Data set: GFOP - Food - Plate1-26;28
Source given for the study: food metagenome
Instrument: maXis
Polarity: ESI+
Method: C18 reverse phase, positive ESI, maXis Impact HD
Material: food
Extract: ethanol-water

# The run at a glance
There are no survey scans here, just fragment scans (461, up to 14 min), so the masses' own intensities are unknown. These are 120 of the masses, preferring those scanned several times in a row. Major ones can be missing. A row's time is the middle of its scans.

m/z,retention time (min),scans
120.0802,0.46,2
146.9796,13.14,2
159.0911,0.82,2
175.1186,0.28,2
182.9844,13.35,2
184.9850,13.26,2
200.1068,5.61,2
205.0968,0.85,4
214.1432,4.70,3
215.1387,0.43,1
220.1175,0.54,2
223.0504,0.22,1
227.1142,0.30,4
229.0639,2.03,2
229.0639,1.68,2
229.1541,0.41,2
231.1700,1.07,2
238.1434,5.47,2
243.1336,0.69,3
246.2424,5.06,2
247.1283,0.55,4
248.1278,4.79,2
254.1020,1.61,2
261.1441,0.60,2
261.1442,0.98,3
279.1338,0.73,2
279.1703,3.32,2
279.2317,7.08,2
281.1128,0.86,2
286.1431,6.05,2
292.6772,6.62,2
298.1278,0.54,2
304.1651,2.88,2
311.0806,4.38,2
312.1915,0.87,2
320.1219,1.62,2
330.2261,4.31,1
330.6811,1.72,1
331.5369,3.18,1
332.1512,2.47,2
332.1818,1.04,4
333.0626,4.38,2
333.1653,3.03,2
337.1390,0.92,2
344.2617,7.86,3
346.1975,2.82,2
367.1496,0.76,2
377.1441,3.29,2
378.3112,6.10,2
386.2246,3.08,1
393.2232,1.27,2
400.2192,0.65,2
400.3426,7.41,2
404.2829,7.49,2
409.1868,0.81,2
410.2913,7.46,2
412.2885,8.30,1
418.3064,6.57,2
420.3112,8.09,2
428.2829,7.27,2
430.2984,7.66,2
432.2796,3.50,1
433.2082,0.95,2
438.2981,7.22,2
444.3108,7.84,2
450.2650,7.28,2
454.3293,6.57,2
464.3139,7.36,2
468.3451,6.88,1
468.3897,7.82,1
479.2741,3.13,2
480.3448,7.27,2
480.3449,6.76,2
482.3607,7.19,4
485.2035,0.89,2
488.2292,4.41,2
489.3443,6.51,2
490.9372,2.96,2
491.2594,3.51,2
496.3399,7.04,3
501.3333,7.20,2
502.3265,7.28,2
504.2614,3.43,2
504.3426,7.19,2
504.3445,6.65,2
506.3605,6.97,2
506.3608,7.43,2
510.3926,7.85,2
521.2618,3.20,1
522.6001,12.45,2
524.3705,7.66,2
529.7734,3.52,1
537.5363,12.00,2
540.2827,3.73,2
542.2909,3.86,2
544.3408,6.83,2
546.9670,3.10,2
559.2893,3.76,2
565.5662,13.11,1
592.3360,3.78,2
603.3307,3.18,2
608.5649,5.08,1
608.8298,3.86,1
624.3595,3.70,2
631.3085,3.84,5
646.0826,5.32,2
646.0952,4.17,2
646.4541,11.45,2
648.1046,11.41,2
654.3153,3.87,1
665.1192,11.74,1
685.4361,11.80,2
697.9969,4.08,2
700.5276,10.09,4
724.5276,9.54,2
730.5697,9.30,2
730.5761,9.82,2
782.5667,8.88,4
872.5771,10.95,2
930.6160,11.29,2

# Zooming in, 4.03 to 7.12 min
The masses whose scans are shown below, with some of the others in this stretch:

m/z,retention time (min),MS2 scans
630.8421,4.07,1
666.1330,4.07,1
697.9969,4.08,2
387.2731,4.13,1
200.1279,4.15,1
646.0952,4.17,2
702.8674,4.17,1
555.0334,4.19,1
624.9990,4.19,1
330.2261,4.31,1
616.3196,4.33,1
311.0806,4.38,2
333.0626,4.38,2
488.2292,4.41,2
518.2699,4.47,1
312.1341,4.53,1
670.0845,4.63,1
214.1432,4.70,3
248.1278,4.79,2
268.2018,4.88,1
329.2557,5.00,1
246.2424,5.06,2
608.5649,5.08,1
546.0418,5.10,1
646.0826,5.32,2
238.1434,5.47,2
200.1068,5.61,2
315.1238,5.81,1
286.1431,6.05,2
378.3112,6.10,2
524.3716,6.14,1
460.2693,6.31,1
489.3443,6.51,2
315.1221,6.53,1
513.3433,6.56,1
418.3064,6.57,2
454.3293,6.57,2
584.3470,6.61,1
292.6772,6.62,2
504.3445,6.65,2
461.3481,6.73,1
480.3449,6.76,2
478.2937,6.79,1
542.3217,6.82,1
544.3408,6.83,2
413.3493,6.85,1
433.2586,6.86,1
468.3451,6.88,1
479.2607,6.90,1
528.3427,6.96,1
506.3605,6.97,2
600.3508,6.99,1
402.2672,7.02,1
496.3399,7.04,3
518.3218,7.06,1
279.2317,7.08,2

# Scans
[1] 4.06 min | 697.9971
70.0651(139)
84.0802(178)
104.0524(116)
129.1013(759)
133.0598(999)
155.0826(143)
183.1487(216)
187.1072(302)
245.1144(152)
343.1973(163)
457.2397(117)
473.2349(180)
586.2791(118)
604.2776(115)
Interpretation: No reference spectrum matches. No confident formula. Low-mass fragments fit 84.0802 C5H10N+, 70.0651 C4H8N+. Often a marker: 84.0802 (lysine or pipecolate immonium); isomers are possible.

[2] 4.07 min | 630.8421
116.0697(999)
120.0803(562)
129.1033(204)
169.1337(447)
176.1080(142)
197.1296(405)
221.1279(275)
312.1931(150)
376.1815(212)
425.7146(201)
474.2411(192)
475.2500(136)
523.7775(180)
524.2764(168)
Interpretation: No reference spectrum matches. No confident formula. Low-mass fragments fit 169.1337 C9H17N2O+, 120.0803 C8H10N+, 116.0697 C5H10NO2+. Often a marker: 120.0803 (phenylalanine immonium); isomers are possible.

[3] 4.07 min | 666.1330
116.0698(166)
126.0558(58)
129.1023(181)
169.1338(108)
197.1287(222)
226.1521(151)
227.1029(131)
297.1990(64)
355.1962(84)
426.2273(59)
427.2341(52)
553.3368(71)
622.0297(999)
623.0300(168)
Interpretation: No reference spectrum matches. No confident formula. Low-mass fragments fit 169.1338 C9H17N2O+, 129.1023 C6H13N2O+, 116.0698 C5H10NO2+.

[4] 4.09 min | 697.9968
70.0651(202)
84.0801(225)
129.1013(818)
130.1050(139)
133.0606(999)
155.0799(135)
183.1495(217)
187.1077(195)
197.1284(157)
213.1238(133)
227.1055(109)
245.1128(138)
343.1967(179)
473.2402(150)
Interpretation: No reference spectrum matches. No confident formula. Low-mass fragments fit 84.0801 C5H10N+, 70.0651 C4H8N+. Often a marker: 84.0801 (lysine or pipecolate immonium), 70.0651 (proline immonium); isomers are possible.

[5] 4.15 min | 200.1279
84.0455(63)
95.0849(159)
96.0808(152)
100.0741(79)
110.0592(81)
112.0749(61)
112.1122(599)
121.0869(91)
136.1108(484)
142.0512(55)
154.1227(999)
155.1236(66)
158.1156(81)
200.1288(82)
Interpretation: Ion C10H18NO3+, likely [M+H]+ of C10H17NO3; structure open. (p = 0.97). Likely class: Carboxylic acids and derivatives.
Peaks:
- 95.0849 = C7H11+
- 96.0808 = C6H10N+
- 110.0592 = C6H8NO+ (C4H10O2 lost)
- 112.0749 = C6H10NO+ (C4H8O2 lost)
- 112.1122 = C7H14N+ (C3H4O3 lost)
- 136.1108 = C9H14N+ (CH2O2 + H2O lost)
- 154.1227 = C9H16NO+ (CH2O2 lost)
- 200.1288 = C10H18NO3+ (precursor)

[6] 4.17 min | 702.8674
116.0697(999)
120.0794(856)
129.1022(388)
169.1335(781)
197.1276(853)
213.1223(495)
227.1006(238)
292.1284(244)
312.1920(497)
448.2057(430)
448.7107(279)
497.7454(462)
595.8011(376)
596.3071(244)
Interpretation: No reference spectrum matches. No confident formula. Low-mass fragments fit 169.1335 C9H17N2O+, 129.1022 C6H13N2O+, 120.0794 C8H10N+, 116.0697 C5H10NO2+. Often a marker: 120.0794 (phenylalanine immonium); isomers are possible.

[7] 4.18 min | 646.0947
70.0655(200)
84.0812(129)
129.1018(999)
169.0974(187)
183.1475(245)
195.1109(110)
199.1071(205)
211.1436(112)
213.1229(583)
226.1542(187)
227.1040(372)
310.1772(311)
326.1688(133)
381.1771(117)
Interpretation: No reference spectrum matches. No confident formula. Low-mass fragments fit 84.0812 C5H10N+, 70.0655 C4H8N+. Often a marker: 70.0655 (proline immonium); isomers are possible.

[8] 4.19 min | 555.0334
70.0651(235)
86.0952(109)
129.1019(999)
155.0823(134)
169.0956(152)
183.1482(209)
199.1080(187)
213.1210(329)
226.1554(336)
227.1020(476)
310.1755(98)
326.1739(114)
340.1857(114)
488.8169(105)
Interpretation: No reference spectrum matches. No confident formula. Low-mass fragments fit 86.0952 C5H12N+, 70.0651 C4H8N+. Often a marker: 70.0651 (proline immonium); isomers are possible.

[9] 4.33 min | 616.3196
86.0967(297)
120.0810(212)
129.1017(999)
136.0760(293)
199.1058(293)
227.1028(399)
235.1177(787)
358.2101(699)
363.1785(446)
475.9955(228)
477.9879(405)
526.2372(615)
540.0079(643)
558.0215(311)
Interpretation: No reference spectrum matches. No confident formula. Low-mass fragments fit 136.0760 C8H10NO+, 120.0810 C8H10N+, 86.0967 C5H12N+. Often a marker: 136.0760 (tyrosine immonium), 120.0810 (phenylalanine immonium), 86.0967 (leucine or isoleucine immonium); isomers are possible.

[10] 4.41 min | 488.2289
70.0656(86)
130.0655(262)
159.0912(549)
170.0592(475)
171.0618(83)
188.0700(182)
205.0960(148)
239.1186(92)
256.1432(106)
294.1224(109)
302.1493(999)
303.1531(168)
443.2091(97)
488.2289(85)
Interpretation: [M+H]+ of C27H29N5O4; probably NC(Cc1c[nH]c2ccccc12)C(=O)N1CCCC1C(=O)NC(Cc1c[nH]c2ccccc12)C(=O)O or a near isomer. (p = 0.74).
Peaks:
- 70.0656 = C4H8N+
- 130.0655 = C9H8N+
- 159.0912 = C10H11N2+
- 170.0592 = C11H8NO+
- 188.0700 = C11H10NO2+
- 205.0960 = C11H13N2O2+
- 256.1432 = C15H18N3O+
- 294.1224 = C17H16N3O2+
- 302.1493 = C16H20N3O3+
- 488.2289 = C27H30N5O4+ (precursor)

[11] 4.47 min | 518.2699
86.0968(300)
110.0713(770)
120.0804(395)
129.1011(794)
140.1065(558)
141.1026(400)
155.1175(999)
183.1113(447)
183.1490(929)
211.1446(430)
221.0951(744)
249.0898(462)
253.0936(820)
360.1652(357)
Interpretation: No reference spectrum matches. No confident formula. Low-mass fragments fit 155.1175 C8H15N2O+, 141.1026 C7H13N2O+, 120.0804 C8H10N+, 86.0968 C5H12N+. Often a marker: 120.0804 (phenylalanine immonium), 86.0968 (leucine or isoleucine immonium); isomers are possible.

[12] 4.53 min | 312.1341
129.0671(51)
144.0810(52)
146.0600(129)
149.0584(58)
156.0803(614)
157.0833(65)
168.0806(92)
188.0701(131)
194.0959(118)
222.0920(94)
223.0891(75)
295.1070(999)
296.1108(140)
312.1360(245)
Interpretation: The ion is C17H18N3O3+. (p = 0.99).
Peaks:
- 144.0810 = C10H10N+
- 146.0600 = C9H8NO+
- 149.0584 = C9H9O2+
- 156.0803 = C11H10N+
- 168.0806 = C12H10N+
- 188.0701 = C11H10NO2+
- 194.0959 = C14H12N+
- 295.1070 = C17H15N2O3+ (NH3 lost)
- 312.1360 = C17H18N3O3+ (precursor)

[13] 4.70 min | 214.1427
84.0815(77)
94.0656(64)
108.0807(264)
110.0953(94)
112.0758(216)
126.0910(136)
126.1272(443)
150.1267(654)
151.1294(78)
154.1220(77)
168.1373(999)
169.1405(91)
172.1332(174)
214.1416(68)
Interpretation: Tentatively 4-methyl-2-[[(Z)-4-oxopent-2-en-2-yl]amino]pentanoic acid, CC(=O)C=C(C)NC(CC(C)C)C(=O)O or a related isomer (C11H19NO3, [M+H]+). (p = 0.53).
Peaks:
- 94.0656 = C6H8N+
- 108.0807 = C7H10N+
- 110.0953 = C7H12N+
- 112.0758 = C6H10NO+
- 126.0910 = C7H12NO+ (C4H8O2 lost)
- 126.1272 = C8H16N+ (C3H4O3 lost)
- 150.1267 = C10H16N+ (CH2O2 + H2O lost)
- 154.1220 = C9H16NO+ (C2H4O2 lost)
- 168.1373 = C10H18NO+ (CH2O2 lost)
- 172.1332 = C9H18NO2+ (C2H2O lost)
- 214.1416 = C11H20NO3+ (precursor)

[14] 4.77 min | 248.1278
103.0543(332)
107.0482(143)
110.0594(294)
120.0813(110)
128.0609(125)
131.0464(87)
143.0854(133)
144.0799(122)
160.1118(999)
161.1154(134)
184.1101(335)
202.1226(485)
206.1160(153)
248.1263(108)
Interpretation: Ion C14H18NO3+, likely [M+H]+ of C14H17NO3; structure open. (p = 0.95). Likely class: Carboxylic acids and derivatives.
Structure candidates for C14H17NO3 [M+H]+, most likely first:
- 2-(4-oxopent-2-en-2-ylamino)-3-phenylpropanoic acid, CC(=O)C=C(C)NC(Cc1ccccc1)C(=O)O (0.44)
- other (0.56)
Peaks:
- 103.0543 = C8H7+
- 107.0482 = C7H7O+
- 110.0594 = C6H8NO+
- 120.0813 = C8H10N+
- 128.0609 = C10H8+•
- 143.0854 = C11H11+
- 144.0799 = C10H10N+
- 160.1118 = C11H14N+ (C3H4O3 lost)
- 202.1226 = C13H16NO+ (CH2O2 lost)
- 206.1160 = C12H16NO2+ (C2H2O lost)
- 248.1263 = C14H18NO3+ (precursor)

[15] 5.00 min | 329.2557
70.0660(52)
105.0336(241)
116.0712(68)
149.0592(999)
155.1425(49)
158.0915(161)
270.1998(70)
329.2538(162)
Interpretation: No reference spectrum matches. Ranked ion formulas (unconfirmed): C16H33N4O3+ 0.08. Low-mass fragments fit 158.0915 C6H12N3O2+.

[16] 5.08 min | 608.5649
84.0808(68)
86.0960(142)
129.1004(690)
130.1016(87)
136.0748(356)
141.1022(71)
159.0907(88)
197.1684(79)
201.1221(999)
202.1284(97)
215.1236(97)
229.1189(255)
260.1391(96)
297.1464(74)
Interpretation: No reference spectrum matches. No confident formula. Low-mass fragments fit 159.0907 C10H11N2+, 141.1022 C7H13N2O+, 86.0960 C5H12N+, 84.0808 C5H10N+.

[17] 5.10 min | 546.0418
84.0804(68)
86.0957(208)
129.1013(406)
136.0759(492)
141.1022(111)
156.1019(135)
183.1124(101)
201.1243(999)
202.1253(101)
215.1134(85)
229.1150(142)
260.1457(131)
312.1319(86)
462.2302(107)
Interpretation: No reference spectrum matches. No confident formula. Low-mass fragments fit 156.1019 C8H14NO2+, 141.1022 C7H13N2O+, 136.0759 C8H10NO+, 86.0957 C5H12N+, 84.0804 C5H10N+. Often a marker: 136.0759 (tyrosine immonium), 86.0957 (leucine or isoleucine immonium); isomers are possible.

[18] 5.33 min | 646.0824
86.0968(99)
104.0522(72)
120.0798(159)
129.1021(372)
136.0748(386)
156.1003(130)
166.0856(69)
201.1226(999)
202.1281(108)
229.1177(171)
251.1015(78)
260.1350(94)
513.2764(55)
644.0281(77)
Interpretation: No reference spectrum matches. No confident formula. Low-mass fragments fit 129.1021 C6H13N2O+, 120.0798 C8H10N+, 86.0968 C5H12N+. Often a marker: 120.0798 (phenylalanine immonium); isomers are possible.

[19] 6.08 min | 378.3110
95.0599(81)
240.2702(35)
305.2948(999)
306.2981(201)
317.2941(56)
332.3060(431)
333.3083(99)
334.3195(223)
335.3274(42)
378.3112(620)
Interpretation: Ion C22H40N3O2+, likely [M+H]+ of C22H39N3O2; structure open. (p = 0.97). Likely class: Carboxylic acids and derivatives.
Structure candidates for C22H39N3O2 [M+H]+, most likely first:
- CCCCCCCCCCCCCCCC1NC(C(=O)O)Cc2[nH]cnc21 (in silico) (0.19)
- other (0.81)
Peaks:
- 95.0599 = C5H7N2+
- 305.2948 = C20H37N2+ (C2H3NO2 lost)
- 317.2941 = C21H37N2+ (CH3NO2 lost)
- 332.3060 = C21H38N3+ (CH2O2 lost)
- 334.3195 = C21H40N3+ (CO2 lost)
- 378.3112 = C22H40N3O2+ (precursor)

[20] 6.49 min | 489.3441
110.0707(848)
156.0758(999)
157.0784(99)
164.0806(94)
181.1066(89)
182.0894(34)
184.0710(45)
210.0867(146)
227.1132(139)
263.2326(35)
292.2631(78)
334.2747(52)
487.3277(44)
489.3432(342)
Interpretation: Ion C27H45N4O4+, likely [M+H]+ of C27H44N4O4; structure open. (p = 0.97).
Peaks:
- 110.0707 = C5H8N3+
- 156.0758 = C6H10N3O2+
- 164.0806 = C8H10N3O+
- 184.0710 = C7H10N3O3+
- 210.0867 = C9H12N3O3+
- 227.1132 = C9H15N4O3+
- 292.2631 = C19H34NO+
- 334.2747 = C21H36NO2+
- 489.3432 = C27H45N4O4+ (precursor)

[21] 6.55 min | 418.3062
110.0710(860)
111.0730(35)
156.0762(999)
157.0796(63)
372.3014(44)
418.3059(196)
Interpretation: Ion C24H40N3O3+, likely [M+H]+ of C24H39N3O3; structure open. (p = 0.99).
Peaks:
- 110.0710 = C5H8N3+
- 156.0762 = C6H10N3O2+
- 372.3014 = C23H38N3O+ (CH2O2 lost)
- 418.3059 = C24H40N3O3+ (precursor)

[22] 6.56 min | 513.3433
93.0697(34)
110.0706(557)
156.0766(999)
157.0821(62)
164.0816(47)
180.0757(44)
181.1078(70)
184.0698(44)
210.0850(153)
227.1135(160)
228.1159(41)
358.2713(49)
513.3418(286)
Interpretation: Ion C29H45N4O4+, likely [M+H]+ of C29H44N4O4; structure open. (p = 0.91).
Peaks:
- 110.0706 = C5H8N3+
- 156.0766 = C6H10N3O2+
- 164.0816 = C8H10N3O+
- 180.0757 = C8H10N3O2+
- 181.1078 = C8H13N4O+
- 227.1135 = C9H15N4O3+
- 513.3418 = C29H45N4O4+ (precursor)

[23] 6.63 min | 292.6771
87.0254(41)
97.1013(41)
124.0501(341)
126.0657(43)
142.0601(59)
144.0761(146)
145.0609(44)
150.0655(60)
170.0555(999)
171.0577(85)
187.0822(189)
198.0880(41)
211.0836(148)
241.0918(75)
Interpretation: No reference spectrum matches. No confident formula.

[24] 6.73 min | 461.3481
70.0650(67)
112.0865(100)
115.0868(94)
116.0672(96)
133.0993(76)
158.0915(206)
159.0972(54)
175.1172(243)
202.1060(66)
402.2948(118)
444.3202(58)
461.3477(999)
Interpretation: The ion is C26H45N4O3+. (p = 1.00).
Peaks:
- 70.0650 = C4H8N+
- 112.0865 = C5H10N3+
- 115.0868 = C5H11N2O+
- 158.0915 = C6H12N3O2+
- 444.3202 = C26H42N3O3+ (NH3 lost)
- 461.3477 = C26H45N4O3+ (precursor)

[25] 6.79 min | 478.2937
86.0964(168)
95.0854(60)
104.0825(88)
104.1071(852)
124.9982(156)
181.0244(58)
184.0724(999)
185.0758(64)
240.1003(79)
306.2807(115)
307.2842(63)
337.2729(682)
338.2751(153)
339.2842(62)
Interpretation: The ion is C23H45NO7P+. (p = 1.00).
Peaks:
- 86.0964 = C5H12N+
- 95.0854 = C7H11+
- 104.1071 = C5H14NO+
- 181.0244 = C5H10O5P+
- 184.0724 = C5H15NO4P+
- 240.1003 = C15H14NO2+
- 337.2729 = C21H37O3+

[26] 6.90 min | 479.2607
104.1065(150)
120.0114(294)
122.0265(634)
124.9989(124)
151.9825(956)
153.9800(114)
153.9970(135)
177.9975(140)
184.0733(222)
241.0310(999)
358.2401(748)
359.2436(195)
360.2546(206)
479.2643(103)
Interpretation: The ion is C22H43N2O5S2+. (p = 0.99).
Peaks:
- 104.1065 = C5H14NO+
- 120.0114 = C3H6NO2S+
- 122.0265 = C3H8NO2S+
- 151.9825 = C3H6NO2S2+
- 153.9800 = C2H4NO5S+
- 177.9975 = C5H8NO2S2+
- 358.2401 = C19H36NO3S+
- 360.2546 = C19H38NO3S+
- 479.2643 = C22H43N2O5S2+ (precursor)

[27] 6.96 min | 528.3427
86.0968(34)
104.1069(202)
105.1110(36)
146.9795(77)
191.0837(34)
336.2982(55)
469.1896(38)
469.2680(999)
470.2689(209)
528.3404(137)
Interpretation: Probably LPC O-18:2, C26H52NO6P, as [M+Na]+. (p = 0.79).
Peaks:
- 104.1069 = C5H14NO+
- 469.2680 = C23H43NaO6P+ (C3H9N lost)
- 528.3404 = C26H52NNaO6P+ (precursor)

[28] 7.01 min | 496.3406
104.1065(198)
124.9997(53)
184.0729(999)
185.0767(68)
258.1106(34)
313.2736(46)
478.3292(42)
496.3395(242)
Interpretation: Lipid: LPC 16:0 (C24H50NO7P, [M+H]+).
Peaks:
- 104.1065 = C5H14NO+
- 124.9997 = C2H6O4P+
- 184.0729 = C5H15NO4P+
- 313.2736 = C19H37O3+
- 478.3292 = C24H49NO6P+ (H2O lost)
- 496.3395 = C24H51NO7P+ (precursor)

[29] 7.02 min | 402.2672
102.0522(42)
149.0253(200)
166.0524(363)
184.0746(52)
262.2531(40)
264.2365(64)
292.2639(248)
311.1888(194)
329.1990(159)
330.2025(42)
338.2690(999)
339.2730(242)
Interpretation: Ion C21H40NO4S+, likely [M+H]+ of C21H39NO4S; structure open. (p = 0.98).
Peaks:
- 166.0524 = C5H12NO3S+
- 262.2531 = C18H32N+
- 292.2639 = C19H34NO+
- 311.1888 = C17H29NO2S+•
- 338.2690 = C20H36NO3+ (CH4OS lost)

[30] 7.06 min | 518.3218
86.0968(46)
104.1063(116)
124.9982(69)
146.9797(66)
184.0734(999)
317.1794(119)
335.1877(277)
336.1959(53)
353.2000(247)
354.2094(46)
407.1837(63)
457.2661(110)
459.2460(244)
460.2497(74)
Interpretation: Appears at about the same time as scan 28, and together they fit one molecule, C24H50NO7P, as [M+H]+ there and [M+Na]+ here. So this ion is probably C24H50NNaO7P+.
Peaks:
- 86.0968 = C5H12N+
- 104.1063 = C5H14NO+
- 457.2661 = C22H43NaO6P+ (C2H7NO lost)
- 459.2460 = C21H41NaO7P+ (C3H9N lost)

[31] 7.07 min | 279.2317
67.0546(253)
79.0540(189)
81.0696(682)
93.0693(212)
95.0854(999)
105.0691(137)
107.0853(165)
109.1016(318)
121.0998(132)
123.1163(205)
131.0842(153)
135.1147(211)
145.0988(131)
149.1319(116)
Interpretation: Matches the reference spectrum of FA 18:3: C18H30O2, ion [M+H]+.
Peaks:
- 67.0546 = C5H7+
- 79.0540 = C6H7+
- 81.0696 = C6H9+
- 93.0693 = C7H9+
- 95.0854 = C7H11+
- 105.0691 = C8H9+
- 107.0853 = C8H11+
- 109.1016 = C8H13+
- 121.0998 = C9H13+
- 123.1163 = C9H15+
- 131.0842 = C10H11+
- 149.1319 = C11H17+

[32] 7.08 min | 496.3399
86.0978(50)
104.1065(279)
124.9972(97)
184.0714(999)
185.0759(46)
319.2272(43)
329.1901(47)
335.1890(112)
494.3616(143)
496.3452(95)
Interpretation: Fragments are those of a lysophosphatidylcholine. Mass fits LPC 16:0, C24H50NO7P, as [M+H]+.
Peaks:
- 104.1065 = C5H14NO+

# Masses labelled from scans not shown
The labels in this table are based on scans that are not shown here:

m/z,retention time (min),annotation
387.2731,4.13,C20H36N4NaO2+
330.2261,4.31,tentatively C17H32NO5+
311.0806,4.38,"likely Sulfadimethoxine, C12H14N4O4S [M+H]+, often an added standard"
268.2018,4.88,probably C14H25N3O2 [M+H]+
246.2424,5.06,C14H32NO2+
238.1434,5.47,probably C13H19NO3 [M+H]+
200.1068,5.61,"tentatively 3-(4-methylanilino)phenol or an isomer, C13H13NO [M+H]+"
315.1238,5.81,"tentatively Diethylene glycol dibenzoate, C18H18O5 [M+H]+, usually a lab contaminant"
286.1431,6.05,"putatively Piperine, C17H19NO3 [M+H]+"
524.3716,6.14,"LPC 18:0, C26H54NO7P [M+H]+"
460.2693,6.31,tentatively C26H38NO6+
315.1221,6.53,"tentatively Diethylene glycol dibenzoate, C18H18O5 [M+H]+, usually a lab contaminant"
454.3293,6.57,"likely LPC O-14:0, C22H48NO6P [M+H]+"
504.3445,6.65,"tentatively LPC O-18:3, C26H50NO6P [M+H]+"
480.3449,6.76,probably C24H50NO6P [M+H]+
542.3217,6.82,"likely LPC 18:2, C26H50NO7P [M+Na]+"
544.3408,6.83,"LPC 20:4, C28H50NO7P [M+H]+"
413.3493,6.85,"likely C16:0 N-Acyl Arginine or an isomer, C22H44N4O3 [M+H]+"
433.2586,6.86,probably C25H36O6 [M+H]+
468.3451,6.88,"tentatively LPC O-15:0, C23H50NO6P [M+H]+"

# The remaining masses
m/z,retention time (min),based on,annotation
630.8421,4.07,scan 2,unlabelled
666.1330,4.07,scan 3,unlabelled
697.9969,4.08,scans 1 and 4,unlabelled
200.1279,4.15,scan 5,probably C10H17NO3 [M+H]+
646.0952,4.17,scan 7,unlabelled
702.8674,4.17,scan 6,unlabelled
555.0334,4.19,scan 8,unlabelled
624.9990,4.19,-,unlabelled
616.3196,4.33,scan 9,unlabelled
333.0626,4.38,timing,"probably [M+Na]+ of the molecule that gives 311.0806 (likely Sulfadimethoxine), often an added standard"
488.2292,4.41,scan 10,"likely NC(Cc1c[nH]c2ccccc12)C(=O)N1CCCC1C(=O)NC(Cc1c[nH]c2ccccc12)C(=O)O or an isomer, C27H29N5O4 [M+H]+"
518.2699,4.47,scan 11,unlabelled
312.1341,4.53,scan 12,C17H18N3O3+
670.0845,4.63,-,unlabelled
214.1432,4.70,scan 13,"tentatively 4-methyl-2-[[(Z)-4-oxopent-2-en-2-yl]amino]pentanoic acid or an isomer, C11H19NO3 [M+H]+"
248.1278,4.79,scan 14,probably C14H17NO3 [M+H]+
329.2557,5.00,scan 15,unlabelled
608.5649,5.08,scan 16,unlabelled
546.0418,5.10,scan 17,unlabelled
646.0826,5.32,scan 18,unlabelled
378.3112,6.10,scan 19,probably C22H39N3O2 [M+H]+
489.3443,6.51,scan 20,probably C27H44N4O4 [M+H]+
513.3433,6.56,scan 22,probably C29H44N4O4 [M+H]+
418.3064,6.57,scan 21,probably C24H39N3O3 [M+H]+
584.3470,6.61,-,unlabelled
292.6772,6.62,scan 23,unlabelled
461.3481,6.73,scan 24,C26H45N4O3+
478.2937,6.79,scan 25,C23H45NO7P+
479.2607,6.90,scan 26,C22H43N2O5S2+
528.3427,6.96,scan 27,"likely LPC O-18:2, C26H52NO6P [M+Na]+"
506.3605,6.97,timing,probably [M+H]+ of the molecule that gives 528.3427 (likely LPC O-18:2)
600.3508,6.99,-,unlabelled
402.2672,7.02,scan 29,probably C21H39NO4S [M+H]+
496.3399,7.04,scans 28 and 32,"LPC 16:0, C24H50NO7P [M+H]+"
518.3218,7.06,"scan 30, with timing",probably [M+Na]+ of the molecule that gives 496.3399 (LPC 16:0)
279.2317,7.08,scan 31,"putatively FA 18:3, C18H30O2 [M+H]+"

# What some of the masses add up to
- At 4.38 min, 2 masses probably come from one molecule, likely Sulfadimethoxine (C12H14N4O4S), often an added standard: 311.0806 [M+H]+ and 333.0626 [M+Na]+.
- At 6.96 min, 2 masses probably come from one molecule, likely LPC O-18:2 (C26H52NO6P): 528.3427 [M+Na]+ and 506.3605 [M+H]+.
- At 7.04 min, 2 masses probably come from one molecule, LPC 16:0 (C24H50NO7P): 496.3399 [M+H]+ and 518.3218 [M+Na]+.